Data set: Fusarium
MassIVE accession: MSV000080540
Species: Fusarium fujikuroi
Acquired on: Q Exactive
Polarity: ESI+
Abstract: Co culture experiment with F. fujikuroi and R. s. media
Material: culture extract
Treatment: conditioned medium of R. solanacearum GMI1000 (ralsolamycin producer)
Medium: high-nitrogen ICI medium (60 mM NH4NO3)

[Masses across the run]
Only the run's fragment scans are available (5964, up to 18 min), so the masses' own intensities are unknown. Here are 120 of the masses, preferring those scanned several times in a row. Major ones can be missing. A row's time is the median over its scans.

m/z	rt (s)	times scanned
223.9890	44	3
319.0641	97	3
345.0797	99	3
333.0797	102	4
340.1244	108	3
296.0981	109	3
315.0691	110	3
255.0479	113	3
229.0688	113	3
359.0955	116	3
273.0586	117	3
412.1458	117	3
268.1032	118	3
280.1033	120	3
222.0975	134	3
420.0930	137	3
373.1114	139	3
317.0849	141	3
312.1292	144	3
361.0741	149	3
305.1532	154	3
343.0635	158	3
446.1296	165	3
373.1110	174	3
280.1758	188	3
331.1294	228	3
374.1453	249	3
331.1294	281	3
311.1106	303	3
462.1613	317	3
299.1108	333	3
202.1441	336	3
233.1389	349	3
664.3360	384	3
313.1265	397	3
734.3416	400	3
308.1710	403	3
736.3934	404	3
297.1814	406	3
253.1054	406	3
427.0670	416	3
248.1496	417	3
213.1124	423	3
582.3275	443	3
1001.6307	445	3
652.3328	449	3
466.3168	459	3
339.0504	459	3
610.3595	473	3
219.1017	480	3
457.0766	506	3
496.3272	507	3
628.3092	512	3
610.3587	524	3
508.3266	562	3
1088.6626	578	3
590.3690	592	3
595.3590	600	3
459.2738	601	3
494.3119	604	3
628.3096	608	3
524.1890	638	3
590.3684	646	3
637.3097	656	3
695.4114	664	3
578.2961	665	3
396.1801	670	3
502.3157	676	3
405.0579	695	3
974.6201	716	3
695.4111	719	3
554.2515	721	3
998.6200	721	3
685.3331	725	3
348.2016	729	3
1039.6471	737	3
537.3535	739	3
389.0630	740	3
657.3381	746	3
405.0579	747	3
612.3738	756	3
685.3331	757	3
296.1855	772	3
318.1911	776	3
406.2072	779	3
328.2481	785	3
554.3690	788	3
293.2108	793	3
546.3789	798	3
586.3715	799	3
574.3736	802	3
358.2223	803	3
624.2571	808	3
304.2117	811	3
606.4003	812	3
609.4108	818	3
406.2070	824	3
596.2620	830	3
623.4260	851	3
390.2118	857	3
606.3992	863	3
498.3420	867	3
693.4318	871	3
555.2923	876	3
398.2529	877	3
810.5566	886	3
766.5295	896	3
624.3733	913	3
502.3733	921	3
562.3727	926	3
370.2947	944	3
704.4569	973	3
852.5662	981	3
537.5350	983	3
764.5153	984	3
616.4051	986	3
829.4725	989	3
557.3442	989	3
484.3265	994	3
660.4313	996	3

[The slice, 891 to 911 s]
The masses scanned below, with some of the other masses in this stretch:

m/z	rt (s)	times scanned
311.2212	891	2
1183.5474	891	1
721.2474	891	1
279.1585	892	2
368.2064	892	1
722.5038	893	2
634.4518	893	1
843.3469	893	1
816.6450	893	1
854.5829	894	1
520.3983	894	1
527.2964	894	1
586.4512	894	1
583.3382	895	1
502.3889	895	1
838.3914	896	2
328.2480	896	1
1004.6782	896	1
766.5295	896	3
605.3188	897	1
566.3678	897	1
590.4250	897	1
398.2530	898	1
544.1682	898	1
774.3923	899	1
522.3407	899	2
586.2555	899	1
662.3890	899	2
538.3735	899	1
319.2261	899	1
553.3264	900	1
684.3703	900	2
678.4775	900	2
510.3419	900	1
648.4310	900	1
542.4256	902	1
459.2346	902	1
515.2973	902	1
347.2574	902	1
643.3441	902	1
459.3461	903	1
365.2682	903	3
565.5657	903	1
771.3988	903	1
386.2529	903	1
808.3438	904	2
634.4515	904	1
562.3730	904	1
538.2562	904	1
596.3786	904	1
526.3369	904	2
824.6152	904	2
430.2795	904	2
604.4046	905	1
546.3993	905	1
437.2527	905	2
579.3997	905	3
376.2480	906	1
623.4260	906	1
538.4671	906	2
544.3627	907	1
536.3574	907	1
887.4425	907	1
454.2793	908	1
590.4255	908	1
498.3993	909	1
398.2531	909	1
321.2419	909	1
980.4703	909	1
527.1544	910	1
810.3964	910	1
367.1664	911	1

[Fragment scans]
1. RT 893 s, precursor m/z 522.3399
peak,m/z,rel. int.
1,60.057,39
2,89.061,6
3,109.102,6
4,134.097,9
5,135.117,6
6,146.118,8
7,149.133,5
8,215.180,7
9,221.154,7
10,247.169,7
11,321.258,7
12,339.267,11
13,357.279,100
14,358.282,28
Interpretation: Composition C29H48NO7+; not identified further. Class: Steroids and steroid derivatives.
Fragment ions:
- m/z 109.102 C8H13+
- m/z 134.097 C9H12N+
- m/z 135.117 C10H15+
- m/z 146.118 C7H16NO2+
- m/z 149.133 C11H17+
- m/z 215.180 C16H23+
- m/z 221.154 C14H21O2+
- m/z 247.169 C16H23O2+
- m/z 357.279 C24H37O2+

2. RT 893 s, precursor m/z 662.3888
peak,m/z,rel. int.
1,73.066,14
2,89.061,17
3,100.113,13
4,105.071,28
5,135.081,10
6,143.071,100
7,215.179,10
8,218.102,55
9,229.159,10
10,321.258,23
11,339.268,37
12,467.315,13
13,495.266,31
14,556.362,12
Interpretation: By mass alone: 135.081 C9H11O+, 105.071 C8H9+, 100.113 C6H14N+, 89.061 C4H9O2+, 73.066 C4H9O+.

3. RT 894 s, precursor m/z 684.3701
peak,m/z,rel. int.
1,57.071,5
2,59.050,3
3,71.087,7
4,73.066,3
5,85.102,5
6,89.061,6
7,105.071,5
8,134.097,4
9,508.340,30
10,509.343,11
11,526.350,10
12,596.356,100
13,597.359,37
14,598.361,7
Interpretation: Precursor loses C6H8O6 to 508.340. By mass alone: 89.061 C4H9O2+.

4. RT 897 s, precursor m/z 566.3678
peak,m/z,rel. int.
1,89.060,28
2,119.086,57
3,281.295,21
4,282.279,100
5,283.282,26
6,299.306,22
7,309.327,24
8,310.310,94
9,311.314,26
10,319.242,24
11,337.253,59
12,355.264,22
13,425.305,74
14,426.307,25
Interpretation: By mass alone: 119.086 C9H11+, 89.060 C4H9O2+.

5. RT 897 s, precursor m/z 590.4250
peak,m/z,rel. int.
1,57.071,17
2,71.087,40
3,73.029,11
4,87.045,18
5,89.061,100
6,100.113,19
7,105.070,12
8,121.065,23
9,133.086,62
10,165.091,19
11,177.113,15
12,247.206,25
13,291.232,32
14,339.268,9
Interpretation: [M+NH4]+ of C31H56O9; a weak lead is CCCCCCCCCc1ccc(OCCOCCOCCOCCOCCOCCOCCOCCO)cc1 or something close to it. Class: Phenol ethers.
Chance of each structure for C31H56O9 [M+NH4]+:
- 0.42 CCCCCCCCCc1ccc(OCCOCCOCCOCCOCCOCCOCCOCCO)cc1
- 0.07 CCCCCCC(C)(C)c1ccc(OCCOCCOCCOCCOCCOCCOCCOCCO)cc1
- 0.03 CCC(C)CCC(CC)c1ccc(OCCOCCOCCOCCOCCOCCOCCOCCO)cc1
- 0.48 other
Fragment ions:
- m/z 57.071 C4H9+
- m/z 71.087 C5H11+
- m/z 73.029 C3H5O2+
- m/z 87.045 C4H7O2+
- m/z 105.070 C8H9+
- m/z 121.065 C8H9O+
- m/z 165.091 C10H13O2+
- m/z 247.206 C17H27O+
- m/z 291.232 C19H31O2+

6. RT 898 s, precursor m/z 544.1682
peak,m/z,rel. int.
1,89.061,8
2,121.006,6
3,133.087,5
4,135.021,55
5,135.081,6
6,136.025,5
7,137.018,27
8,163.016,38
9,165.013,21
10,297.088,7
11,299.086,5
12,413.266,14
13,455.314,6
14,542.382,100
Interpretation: By mass alone: 135.081 C9H11O+, 133.087 C6H13O3+, 89.061 C4H9O2+.

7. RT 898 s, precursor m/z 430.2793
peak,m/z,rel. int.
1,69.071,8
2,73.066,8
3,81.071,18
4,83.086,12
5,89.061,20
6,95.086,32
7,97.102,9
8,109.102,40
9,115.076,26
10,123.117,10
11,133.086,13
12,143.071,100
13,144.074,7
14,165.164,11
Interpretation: Ion C22H40NO7+, likely [M+NH4]+ of C22H36O7; structure open.
Fragment ions:
- m/z 69.071 C5H9+
- m/z 73.066 C4H9O+
- m/z 81.071 C6H9+
- m/z 83.086 C6H11+
- m/z 89.061 C4H9O2+
- m/z 95.086 C7H11+
- m/z 97.102 C7H13+
- m/z 109.102 C8H13+
- m/z 115.076 C6H11O2+
- m/z 123.117 C9H15+
- m/z 133.086 C6H13O3+
- m/z 165.164 C12H21+

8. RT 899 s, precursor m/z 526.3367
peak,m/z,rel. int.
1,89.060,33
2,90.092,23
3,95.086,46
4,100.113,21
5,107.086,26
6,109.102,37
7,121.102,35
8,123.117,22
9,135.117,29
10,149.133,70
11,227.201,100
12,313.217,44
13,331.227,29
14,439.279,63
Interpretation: Ion formula probably C28H48NO8+.
Fragment ions:
- m/z 90.092 C4H12NO+
- m/z 95.086 C7H11+
- m/z 100.113 C6H14N+
- m/z 107.086 C8H11+
- m/z 109.102 C8H13+
- m/z 121.102 C9H13+
- m/z 123.117 C9H15+
- m/z 135.117 C10H15+
- m/z 149.133 C11H17+
- m/z 227.201 C14H27O2+
- m/z 331.227 C21H31O3+

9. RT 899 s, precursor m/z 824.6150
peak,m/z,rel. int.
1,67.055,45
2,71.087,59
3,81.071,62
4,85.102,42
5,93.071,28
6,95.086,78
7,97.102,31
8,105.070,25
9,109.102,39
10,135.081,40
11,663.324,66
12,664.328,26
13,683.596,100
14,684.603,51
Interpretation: Composition C47H87NO8P+; not identified further. Class: Glycerophospholipids.
Fragment ions:
- m/z 67.055 C5H7+
- m/z 71.087 C5H11+
- m/z 81.071 C6H9+
- m/z 85.102 C6H13+
- m/z 93.071 C7H9+
- m/z 95.086 C7H11+
- m/z 97.102 C7H13+
- m/z 105.070 C8H9+
- m/z 109.102 C8H13+
- m/z 135.081 C9H11O+

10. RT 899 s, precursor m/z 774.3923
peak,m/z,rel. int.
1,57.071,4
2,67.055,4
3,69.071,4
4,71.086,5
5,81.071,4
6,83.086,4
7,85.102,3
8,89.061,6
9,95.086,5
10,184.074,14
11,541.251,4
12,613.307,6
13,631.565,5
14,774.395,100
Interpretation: By mass alone: 95.086 C7H11+, 89.061 C4H9O2+, 85.102 C6H13+, 83.086 C6H11+, 81.071 C6H9+, 71.086 C5H11+.

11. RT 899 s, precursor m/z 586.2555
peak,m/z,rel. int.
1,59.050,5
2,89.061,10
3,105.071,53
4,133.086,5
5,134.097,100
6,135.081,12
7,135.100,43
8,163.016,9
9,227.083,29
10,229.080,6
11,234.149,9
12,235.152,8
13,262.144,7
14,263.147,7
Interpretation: By mass alone: 135.081 C9H11O+, 134.097 C9H12N+, 105.071 C8H9+, 89.061 C4H9O2+.

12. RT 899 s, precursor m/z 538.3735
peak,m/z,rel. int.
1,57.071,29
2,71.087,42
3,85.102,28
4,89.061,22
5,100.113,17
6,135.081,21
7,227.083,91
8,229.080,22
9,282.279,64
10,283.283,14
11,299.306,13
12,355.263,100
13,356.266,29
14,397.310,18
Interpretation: Ion C30H52NO7+, likely [M+NH4]+ of C30H48O7; structure open.

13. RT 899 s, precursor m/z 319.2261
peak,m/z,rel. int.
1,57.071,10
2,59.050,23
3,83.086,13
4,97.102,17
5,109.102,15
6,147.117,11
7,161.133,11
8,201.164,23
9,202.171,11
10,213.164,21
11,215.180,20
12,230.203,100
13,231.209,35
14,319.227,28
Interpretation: Ion C20H31O3+, likely [M+H]+ of C20H30O3; structure open.
Fragment ions:
- m/z 57.071 C4H9+
- m/z 59.050 C3H7O+
- m/z 83.086 C6H11+
- m/z 97.102 C7H13+
- m/z 109.102 C8H13+
- m/z 147.117 C11H15+
- m/z 161.133 C12H17+
- m/z 201.164 C15H21+
- m/z 213.164 C16H21+
- m/z 215.180 C16H23+
- m/z 230.203 C17H26+•
- m/z 319.227 C20H31O3+ precursor

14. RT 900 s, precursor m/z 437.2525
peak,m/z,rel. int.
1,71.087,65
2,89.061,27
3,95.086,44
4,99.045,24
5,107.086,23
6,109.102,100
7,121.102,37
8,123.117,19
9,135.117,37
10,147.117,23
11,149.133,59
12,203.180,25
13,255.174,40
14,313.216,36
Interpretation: Ion formula probably C24H37O7+.
Fragment ions:
- m/z 71.087 C5H11+
- m/z 95.086 C7H11+
- m/z 99.045 C5H7O2+
- m/z 107.086 C8H11+
- m/z 109.102 C8H13+
- m/z 121.102 C9H13+
- m/z 123.117 C9H15+
- m/z 135.117 C10H15+
- m/z 147.117 C11H15+
- m/z 149.133 C11H17+
- m/z 203.180 C15H23+
- m/z 255.174 C18H23O+
- m/z 313.216 C21H29O2+

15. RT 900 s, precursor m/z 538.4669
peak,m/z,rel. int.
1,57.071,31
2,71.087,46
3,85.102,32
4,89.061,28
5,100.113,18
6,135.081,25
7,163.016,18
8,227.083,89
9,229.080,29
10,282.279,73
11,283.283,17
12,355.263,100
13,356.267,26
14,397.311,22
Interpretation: By mass alone: 135.081 C9H11O+, 100.113 C6H14N+, 89.061 C4H9O2+, 85.102 C6H13+.

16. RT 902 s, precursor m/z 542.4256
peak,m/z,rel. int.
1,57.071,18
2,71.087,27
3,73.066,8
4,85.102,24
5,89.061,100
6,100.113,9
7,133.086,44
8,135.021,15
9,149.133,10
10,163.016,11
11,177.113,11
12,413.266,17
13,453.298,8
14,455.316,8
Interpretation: [M+NH4]+ of C27H56O9; a weak lead is CCCCCCCCCCCOCCOCCOCCOCCOCCOCCOCCOCCO or something close to it. Class: Organooxygen compounds.
Fragment ions:
- m/z 57.071 C4H9+
- m/z 71.087 C5H11+
- m/z 73.066 C4H9O+
- m/z 85.102 C6H13+
- m/z 89.061 C4H9O2+
- m/z 133.086 C6H13O3+
- m/z 149.133 C11H17+
- m/z 177.113 C8H17O4+

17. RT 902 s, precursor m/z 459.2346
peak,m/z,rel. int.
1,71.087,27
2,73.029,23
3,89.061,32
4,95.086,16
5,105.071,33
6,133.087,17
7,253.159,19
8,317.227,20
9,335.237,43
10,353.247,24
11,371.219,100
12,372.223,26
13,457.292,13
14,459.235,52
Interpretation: By mass alone: 133.087 C6H13O3+, 105.071 C8H9+, 95.086 C7H11+, 89.061 C4H9O2+, 73.029 C3H5O2+.

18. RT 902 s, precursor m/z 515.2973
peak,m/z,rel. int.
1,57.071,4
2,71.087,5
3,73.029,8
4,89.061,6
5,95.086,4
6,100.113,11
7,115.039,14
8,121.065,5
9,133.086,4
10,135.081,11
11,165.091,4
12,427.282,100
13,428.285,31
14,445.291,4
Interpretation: Ion formula probably C28H44NaO7+.
Fragment ions:
- m/z 71.087 C5H11+
- m/z 73.029 C3H5O2+
- m/z 115.039 C5H7O3+
- m/z 121.065 C8H9O+
- m/z 135.081 C9H11O+
- m/z 427.282 C25H40NaO4+ (C3H4O3 lost)

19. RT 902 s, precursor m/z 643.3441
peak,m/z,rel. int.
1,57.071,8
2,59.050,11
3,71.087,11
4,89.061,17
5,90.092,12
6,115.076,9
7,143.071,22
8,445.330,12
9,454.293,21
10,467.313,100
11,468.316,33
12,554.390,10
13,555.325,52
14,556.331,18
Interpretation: Precursor loses C6H8O6 to 467.313. By mass alone: 115.076 C6H11O2+, 90.092 C4H12NO+, 89.061 C4H9O2+.

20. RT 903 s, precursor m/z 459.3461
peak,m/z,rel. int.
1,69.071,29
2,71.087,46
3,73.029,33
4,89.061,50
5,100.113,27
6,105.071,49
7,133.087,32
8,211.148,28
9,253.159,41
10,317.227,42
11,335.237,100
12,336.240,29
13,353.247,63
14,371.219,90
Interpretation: Ion formula probably C29H47O4+. This ion alone may not settle the call.
Fragment ions:
- m/z 69.071 C5H9+
- m/z 71.087 C5H11+
- m/z 73.029 C3H5O2+
- m/z 105.071 C8H9+
- m/z 211.148 C16H19+

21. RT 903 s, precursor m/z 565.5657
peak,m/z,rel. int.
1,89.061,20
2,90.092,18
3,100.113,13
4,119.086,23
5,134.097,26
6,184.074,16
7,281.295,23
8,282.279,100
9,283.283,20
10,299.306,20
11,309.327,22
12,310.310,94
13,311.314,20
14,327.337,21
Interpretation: Composition C36H73N2O2+; not identified further.

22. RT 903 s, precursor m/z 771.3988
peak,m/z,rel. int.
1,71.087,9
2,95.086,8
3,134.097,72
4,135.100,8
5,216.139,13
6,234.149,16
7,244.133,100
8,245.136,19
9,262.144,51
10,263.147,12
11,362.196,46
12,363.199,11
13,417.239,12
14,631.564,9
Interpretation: By mass alone: 134.097 C9H12N+, 95.086 C7H11+.

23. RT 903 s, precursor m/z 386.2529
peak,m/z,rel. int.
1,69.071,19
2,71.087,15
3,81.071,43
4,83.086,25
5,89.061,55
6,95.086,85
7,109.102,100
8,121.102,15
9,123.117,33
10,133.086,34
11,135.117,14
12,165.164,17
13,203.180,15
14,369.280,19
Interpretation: Ion C20H36NO6+, likely [M+NH4]+ of C20H32O6; structure open.
Fragment ions:
- m/z 69.071 C5H9+
- m/z 71.087 C5H11+
- m/z 81.071 C6H9+
- m/z 83.086 C6H11+
- m/z 89.061 C4H9O2+
- m/z 95.086 C7H11+
- m/z 109.102 C8H13+
- m/z 121.102 C9H13+
- m/z 123.117 C9H15+
- m/z 133.086 C6H13O3+
- m/z 135.117 C10H15+
- m/z 165.164 C12H21+
- m/z 203.180 C15H23+

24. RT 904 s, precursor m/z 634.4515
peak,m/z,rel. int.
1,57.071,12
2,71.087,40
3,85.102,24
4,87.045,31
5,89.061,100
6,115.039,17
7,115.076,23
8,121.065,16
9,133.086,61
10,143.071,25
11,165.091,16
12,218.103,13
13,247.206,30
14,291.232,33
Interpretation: Nonoxynol-9, CCCCCCCCCc1ccc(OCCOCCOCCOCCOCCOCCOCCOCCOCCO)cc1 or a close isomer (C33H60O10, [M+NH4]+).
Chance of each structure for C33H60O10 [M+NH4]+:
- 0.23 Nonoxynol-9, CCCCCCCCCc1ccc(OCCOCCOCCOCCOCCOCCOCCOCCOCCO)cc1
- 0.77 other
Fragment ions:
- m/z 57.071 C4H9+
- m/z 71.087 C5H11+
- m/z 85.102 C6H13+
- m/z 87.045 C4H7O2+
- m/z 89.061 C4H9O2+
- m/z 115.039 C5H7O3+
- m/z 115.076 C6H11O2+
- m/z 121.065 C8H9O+
- m/z 133.086 C6H13O3+
- m/z 165.091 C10H13O2+
- m/z 218.103 C9H16NO5+
- m/z 247.206 C17H27O+
- m/z 291.232 C19H31O2+

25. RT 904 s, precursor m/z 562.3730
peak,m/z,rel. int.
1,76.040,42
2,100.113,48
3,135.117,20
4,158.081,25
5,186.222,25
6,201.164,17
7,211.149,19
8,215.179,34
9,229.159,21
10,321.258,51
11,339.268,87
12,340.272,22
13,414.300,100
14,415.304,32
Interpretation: Ion C32H52NO7+, likely [M+H]+ of C32H51NO7; structure open. Class: Steroids and steroid derivatives.
Fragment ions:
- m/z 76.040 C2H6NO2+
- m/z 100.113 C6H14N+
- m/z 135.117 C10H15+
- m/z 158.081 C7H12NO3+
- m/z 186.222 C12H28N+
- m/z 201.164 C15H21+
- m/z 211.149 C16H19+
- m/z 215.179 C16H23+
- m/z 229.159 C16H21O+
- m/z 321.258 C24H33+
- m/z 339.268 C24H35O+
- m/z 414.300 C26H40NO3+

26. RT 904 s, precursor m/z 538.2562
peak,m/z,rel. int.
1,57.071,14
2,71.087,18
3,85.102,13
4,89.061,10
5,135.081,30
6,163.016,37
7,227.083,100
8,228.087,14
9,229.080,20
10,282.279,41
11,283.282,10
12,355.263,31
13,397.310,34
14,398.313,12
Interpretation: By mass alone: 135.081 C9H11O+, 89.061 C4H9O2+, 85.102 C6H13+.

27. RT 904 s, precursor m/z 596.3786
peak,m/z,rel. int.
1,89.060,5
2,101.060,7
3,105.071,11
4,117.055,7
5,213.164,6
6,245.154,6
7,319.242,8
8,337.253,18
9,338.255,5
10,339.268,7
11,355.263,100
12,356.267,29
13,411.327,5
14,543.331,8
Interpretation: Level 4: C32H50O9 | [M+NH4]+.
Fragment ions:
- m/z 101.060 C5H9O2+
- m/z 105.071 C8H9+
- m/z 117.055 C5H9O3+
- m/z 213.164 C16H21+
- m/z 245.154 C16H21O2+
- m/z 319.242 C24H31+
- m/z 339.268 C24H35O+
- m/z 355.263 C24H35O2+
- m/z 411.327 C28H43O2+
- m/z 543.331 C32H47O7+ (2 H2O + NH3 lost)

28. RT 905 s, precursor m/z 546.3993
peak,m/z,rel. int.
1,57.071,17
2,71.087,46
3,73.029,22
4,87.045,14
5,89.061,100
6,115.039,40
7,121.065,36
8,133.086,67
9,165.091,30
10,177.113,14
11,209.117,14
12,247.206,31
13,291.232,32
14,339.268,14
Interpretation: [M+NH4]+ of C29H52O8; a weak lead is CCCCCCCCCc1ccc(OCCOCCOCCOCCOCCOCCOCCO)cc1 or something close to it. Class: Phenol ethers.
Chance of each structure for C29H52O8 [M+NH4]+:
- 0.40 CCCCCCCCCc1ccc(OCCOCCOCCOCCOCCOCCOCCO)cc1
- 0.06 CCCCCCC(C)(C)c1ccc(OCCOCCOCCOCCOCCOCCOCCO)cc1
- 0.05 CCC(C)CCC(CC)c1ccc(OCCOCCOCCOCCOCCOCCOCCO)cc1
- 0.03 CC(C)CCCCCCc1ccc(OCCOCCOCCOCCOCCOCCOCCO)cc1
- 0.46 other
Fragment ions:
- m/z 57.071 C4H9+
- m/z 71.087 C5H11+
- m/z 73.029 C3H5O2+
- m/z 87.045 C4H7O2+
- m/z 115.039 C5H7O3+
- m/z 121.065 C8H9O+
- m/z 165.091 C10H13O2+
- m/z 209.117 C12H17O3+
- m/z 247.206 C17H27O+
- m/z 291.232 C19H31O2+

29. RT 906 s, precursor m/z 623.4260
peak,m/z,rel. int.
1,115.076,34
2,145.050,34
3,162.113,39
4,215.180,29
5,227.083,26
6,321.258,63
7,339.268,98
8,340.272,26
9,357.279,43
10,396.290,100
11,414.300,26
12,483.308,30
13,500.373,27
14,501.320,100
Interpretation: Ion formula probably C34H59N2O8+. This ion alone may not settle the call.
Fragment ions:
- m/z 115.076 C6H11O2+
- m/z 145.050 C6H9O4+
- m/z 162.113 C7H16NO3+
- m/z 215.180 C16H23+
- m/z 321.258 C24H33+
- m/z 339.268 C24H35O+
- m/z 357.279 C24H37O2+
- m/z 396.290 C23H40O5+•
- m/z 483.308 C25H43N2O7+
- m/z 501.320 C25H45N2O8+

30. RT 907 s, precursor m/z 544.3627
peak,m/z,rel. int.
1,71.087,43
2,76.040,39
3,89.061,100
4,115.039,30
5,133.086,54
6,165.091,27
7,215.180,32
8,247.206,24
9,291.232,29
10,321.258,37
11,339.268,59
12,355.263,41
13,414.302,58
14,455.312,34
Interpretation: Ion C32H50NO6+, likely [M+H]+ of C32H49NO6; structure open. Class: Steroids and steroid derivatives.
Fragment ions:
- m/z 71.087 C5H11+
- m/z 76.040 C2H6NO2+
- m/z 115.039 C5H7O3+
- m/z 165.091 C10H13O2+
- m/z 215.180 C16H23+
- m/z 247.206 C17H27O+
- m/z 291.232 C19H31O2+
- m/z 321.258 C24H33+
- m/z 339.268 C24H35O+
- m/z 355.263 C24H35O2+
- m/z 414.302 C26H40NO3+

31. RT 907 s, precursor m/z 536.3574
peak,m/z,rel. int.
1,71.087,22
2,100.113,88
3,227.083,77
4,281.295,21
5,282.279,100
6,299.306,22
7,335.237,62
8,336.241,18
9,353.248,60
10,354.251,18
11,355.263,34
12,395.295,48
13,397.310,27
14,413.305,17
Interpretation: By mass alone: 100.113 C6H14N+.

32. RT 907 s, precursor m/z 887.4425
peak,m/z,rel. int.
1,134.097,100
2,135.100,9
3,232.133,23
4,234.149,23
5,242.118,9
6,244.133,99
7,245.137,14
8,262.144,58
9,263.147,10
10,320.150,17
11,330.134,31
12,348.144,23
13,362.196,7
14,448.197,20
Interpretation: By mass alone: 134.097 C9H12N+.

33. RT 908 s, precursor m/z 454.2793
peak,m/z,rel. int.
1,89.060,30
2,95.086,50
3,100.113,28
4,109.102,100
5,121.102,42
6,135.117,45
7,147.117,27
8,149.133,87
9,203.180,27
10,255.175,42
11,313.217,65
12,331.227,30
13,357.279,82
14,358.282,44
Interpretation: Ion formula probably C24H40NO7+.
Fragment ions:
- m/z 95.086 C7H11+
- m/z 109.102 C8H13+
- m/z 121.102 C9H13+
- m/z 135.117 C10H15+
- m/z 147.117 C11H15+
- m/z 149.133 C11H17+
- m/z 203.180 C15H23+
- m/z 313.217 C21H29O2+
- m/z 331.227 C21H31O3+

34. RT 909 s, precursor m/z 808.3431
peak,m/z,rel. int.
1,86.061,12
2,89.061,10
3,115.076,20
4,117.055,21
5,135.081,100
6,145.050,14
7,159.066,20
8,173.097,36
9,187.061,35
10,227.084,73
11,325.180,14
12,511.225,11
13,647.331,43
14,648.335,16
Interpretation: By mass alone: 145.050 C6H9O4+, 135.081 C9H11O+, 117.055 C5H9O3+, 115.076 C6H11O2+, 89.061 C4H9O2+, 86.061 C4H8NO+.

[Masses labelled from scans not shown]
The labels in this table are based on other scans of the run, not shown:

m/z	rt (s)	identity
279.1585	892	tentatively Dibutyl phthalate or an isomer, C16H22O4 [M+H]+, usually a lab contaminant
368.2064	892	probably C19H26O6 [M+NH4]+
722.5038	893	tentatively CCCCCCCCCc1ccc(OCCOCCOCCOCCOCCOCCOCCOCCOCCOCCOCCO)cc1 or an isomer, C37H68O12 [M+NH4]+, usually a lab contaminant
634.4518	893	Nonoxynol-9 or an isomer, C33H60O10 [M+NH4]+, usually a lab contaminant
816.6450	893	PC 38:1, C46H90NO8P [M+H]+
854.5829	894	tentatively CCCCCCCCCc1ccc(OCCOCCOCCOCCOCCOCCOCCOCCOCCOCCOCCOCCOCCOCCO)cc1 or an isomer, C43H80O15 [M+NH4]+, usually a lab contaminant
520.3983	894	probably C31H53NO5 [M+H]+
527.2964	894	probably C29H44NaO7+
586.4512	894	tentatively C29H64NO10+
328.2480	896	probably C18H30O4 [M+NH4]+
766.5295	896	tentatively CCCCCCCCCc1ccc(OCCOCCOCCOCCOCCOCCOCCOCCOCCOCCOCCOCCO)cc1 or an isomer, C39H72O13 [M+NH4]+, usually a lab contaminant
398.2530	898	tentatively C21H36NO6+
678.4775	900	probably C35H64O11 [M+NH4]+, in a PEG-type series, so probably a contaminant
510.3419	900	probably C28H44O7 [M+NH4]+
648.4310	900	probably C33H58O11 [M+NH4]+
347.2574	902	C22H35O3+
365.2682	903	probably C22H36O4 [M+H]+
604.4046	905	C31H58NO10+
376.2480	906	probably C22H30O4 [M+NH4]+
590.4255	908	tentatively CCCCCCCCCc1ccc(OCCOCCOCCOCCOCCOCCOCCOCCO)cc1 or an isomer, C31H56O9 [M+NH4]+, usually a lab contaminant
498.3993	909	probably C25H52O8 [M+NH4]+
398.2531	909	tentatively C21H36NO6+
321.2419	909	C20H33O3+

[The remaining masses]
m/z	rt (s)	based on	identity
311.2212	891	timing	probably [M+H]+ of the molecule that gives 328.2480 (C18H30O4)
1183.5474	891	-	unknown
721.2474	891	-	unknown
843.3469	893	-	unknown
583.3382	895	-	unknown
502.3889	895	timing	probably [M+H-H2O]+ of the molecule that gives 520.3983 (C31H53NO5)
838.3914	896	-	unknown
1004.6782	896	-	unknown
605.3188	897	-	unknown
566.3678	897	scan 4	unknown
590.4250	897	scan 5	tentatively CCCCCCCCCc1ccc(OCCOCCOCCOCCOCCOCCOCCOCCO)cc1 or an isomer, C31H56O9 [M+NH4]+, usually a lab contaminant
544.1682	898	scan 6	unknown
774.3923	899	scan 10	unknown
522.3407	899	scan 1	C29H48NO7+
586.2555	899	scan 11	unknown
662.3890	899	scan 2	unknown
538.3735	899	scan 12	probably C30H48O7 [M+NH4]+
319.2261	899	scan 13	probably C20H30O3 [M+H]+
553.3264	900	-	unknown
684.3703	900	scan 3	unknown
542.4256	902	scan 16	tentatively CCCCCCCCCCCOCCOCCOCCOCCOCCOCCOCCOCCO or an isomer, C27H56O9 [M+NH4]+, usually a lab contaminant
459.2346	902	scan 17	unknown
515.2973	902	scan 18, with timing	probably [M+Na]+ of the molecule that gives 510.3419 (C28H44O7)
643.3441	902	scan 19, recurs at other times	unknown (perhaps background, or a peak's tail)
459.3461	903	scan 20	tentatively C29H47O4+
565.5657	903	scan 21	probably C36H73N2O2+
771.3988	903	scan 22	unknown
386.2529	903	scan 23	probably C20H32O6 [M+NH4]+
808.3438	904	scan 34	unknown
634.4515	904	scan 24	Nonoxynol-9 or an isomer, C33H60O10 [M+NH4]+, usually a lab contaminant
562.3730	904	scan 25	probably C32H51NO7 [M+H]+
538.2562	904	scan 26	unknown
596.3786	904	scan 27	probably C32H50O9 [M+NH4]+
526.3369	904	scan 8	tentatively C28H48NO8+
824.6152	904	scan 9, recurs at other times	C47H87NO8P+ (perhaps background, or a peak's tail)
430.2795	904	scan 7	probably C22H36O7 [M+NH4]+
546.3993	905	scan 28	tentatively CCCCCCCCCc1ccc(OCCOCCOCCOCCOCCOCCOCCO)cc1 or an isomer, C29H52O8 [M+NH4]+, usually a lab contaminant
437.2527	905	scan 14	tentatively C24H37O7+
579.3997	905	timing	probably [M+NH4]+ of the molecule that gives 562.3730 (C32H51NO7)
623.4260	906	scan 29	tentatively C34H59N2O8+
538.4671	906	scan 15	unknown
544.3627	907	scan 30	probably C32H49NO6 [M+H]+
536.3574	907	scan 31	unknown
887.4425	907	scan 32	unknown
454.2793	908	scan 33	tentatively C24H40NO7+
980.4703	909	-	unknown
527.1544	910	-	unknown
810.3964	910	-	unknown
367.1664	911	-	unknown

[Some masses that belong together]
- At 894 s, 2 masses probably come from one molecule, C31H53NO5: 520.3983 [M+H]+ and 502.3889 [M+H-H2O]+.
- At 896 s, 2 masses probably come from one molecule, C18H30O4: 328.2480 [M+NH4]+ and 311.2212 [M+H]+.
- At 900 s, 2 masses probably come from one molecule, C28H44O7: 510.3419 [M+NH4]+ and 515.2973 [M+Na]+.
- At 904 s, 2 masses probably come from one molecule, C32H51NO7: 562.3730 [M+H]+ and 579.3997 [M+NH4]+.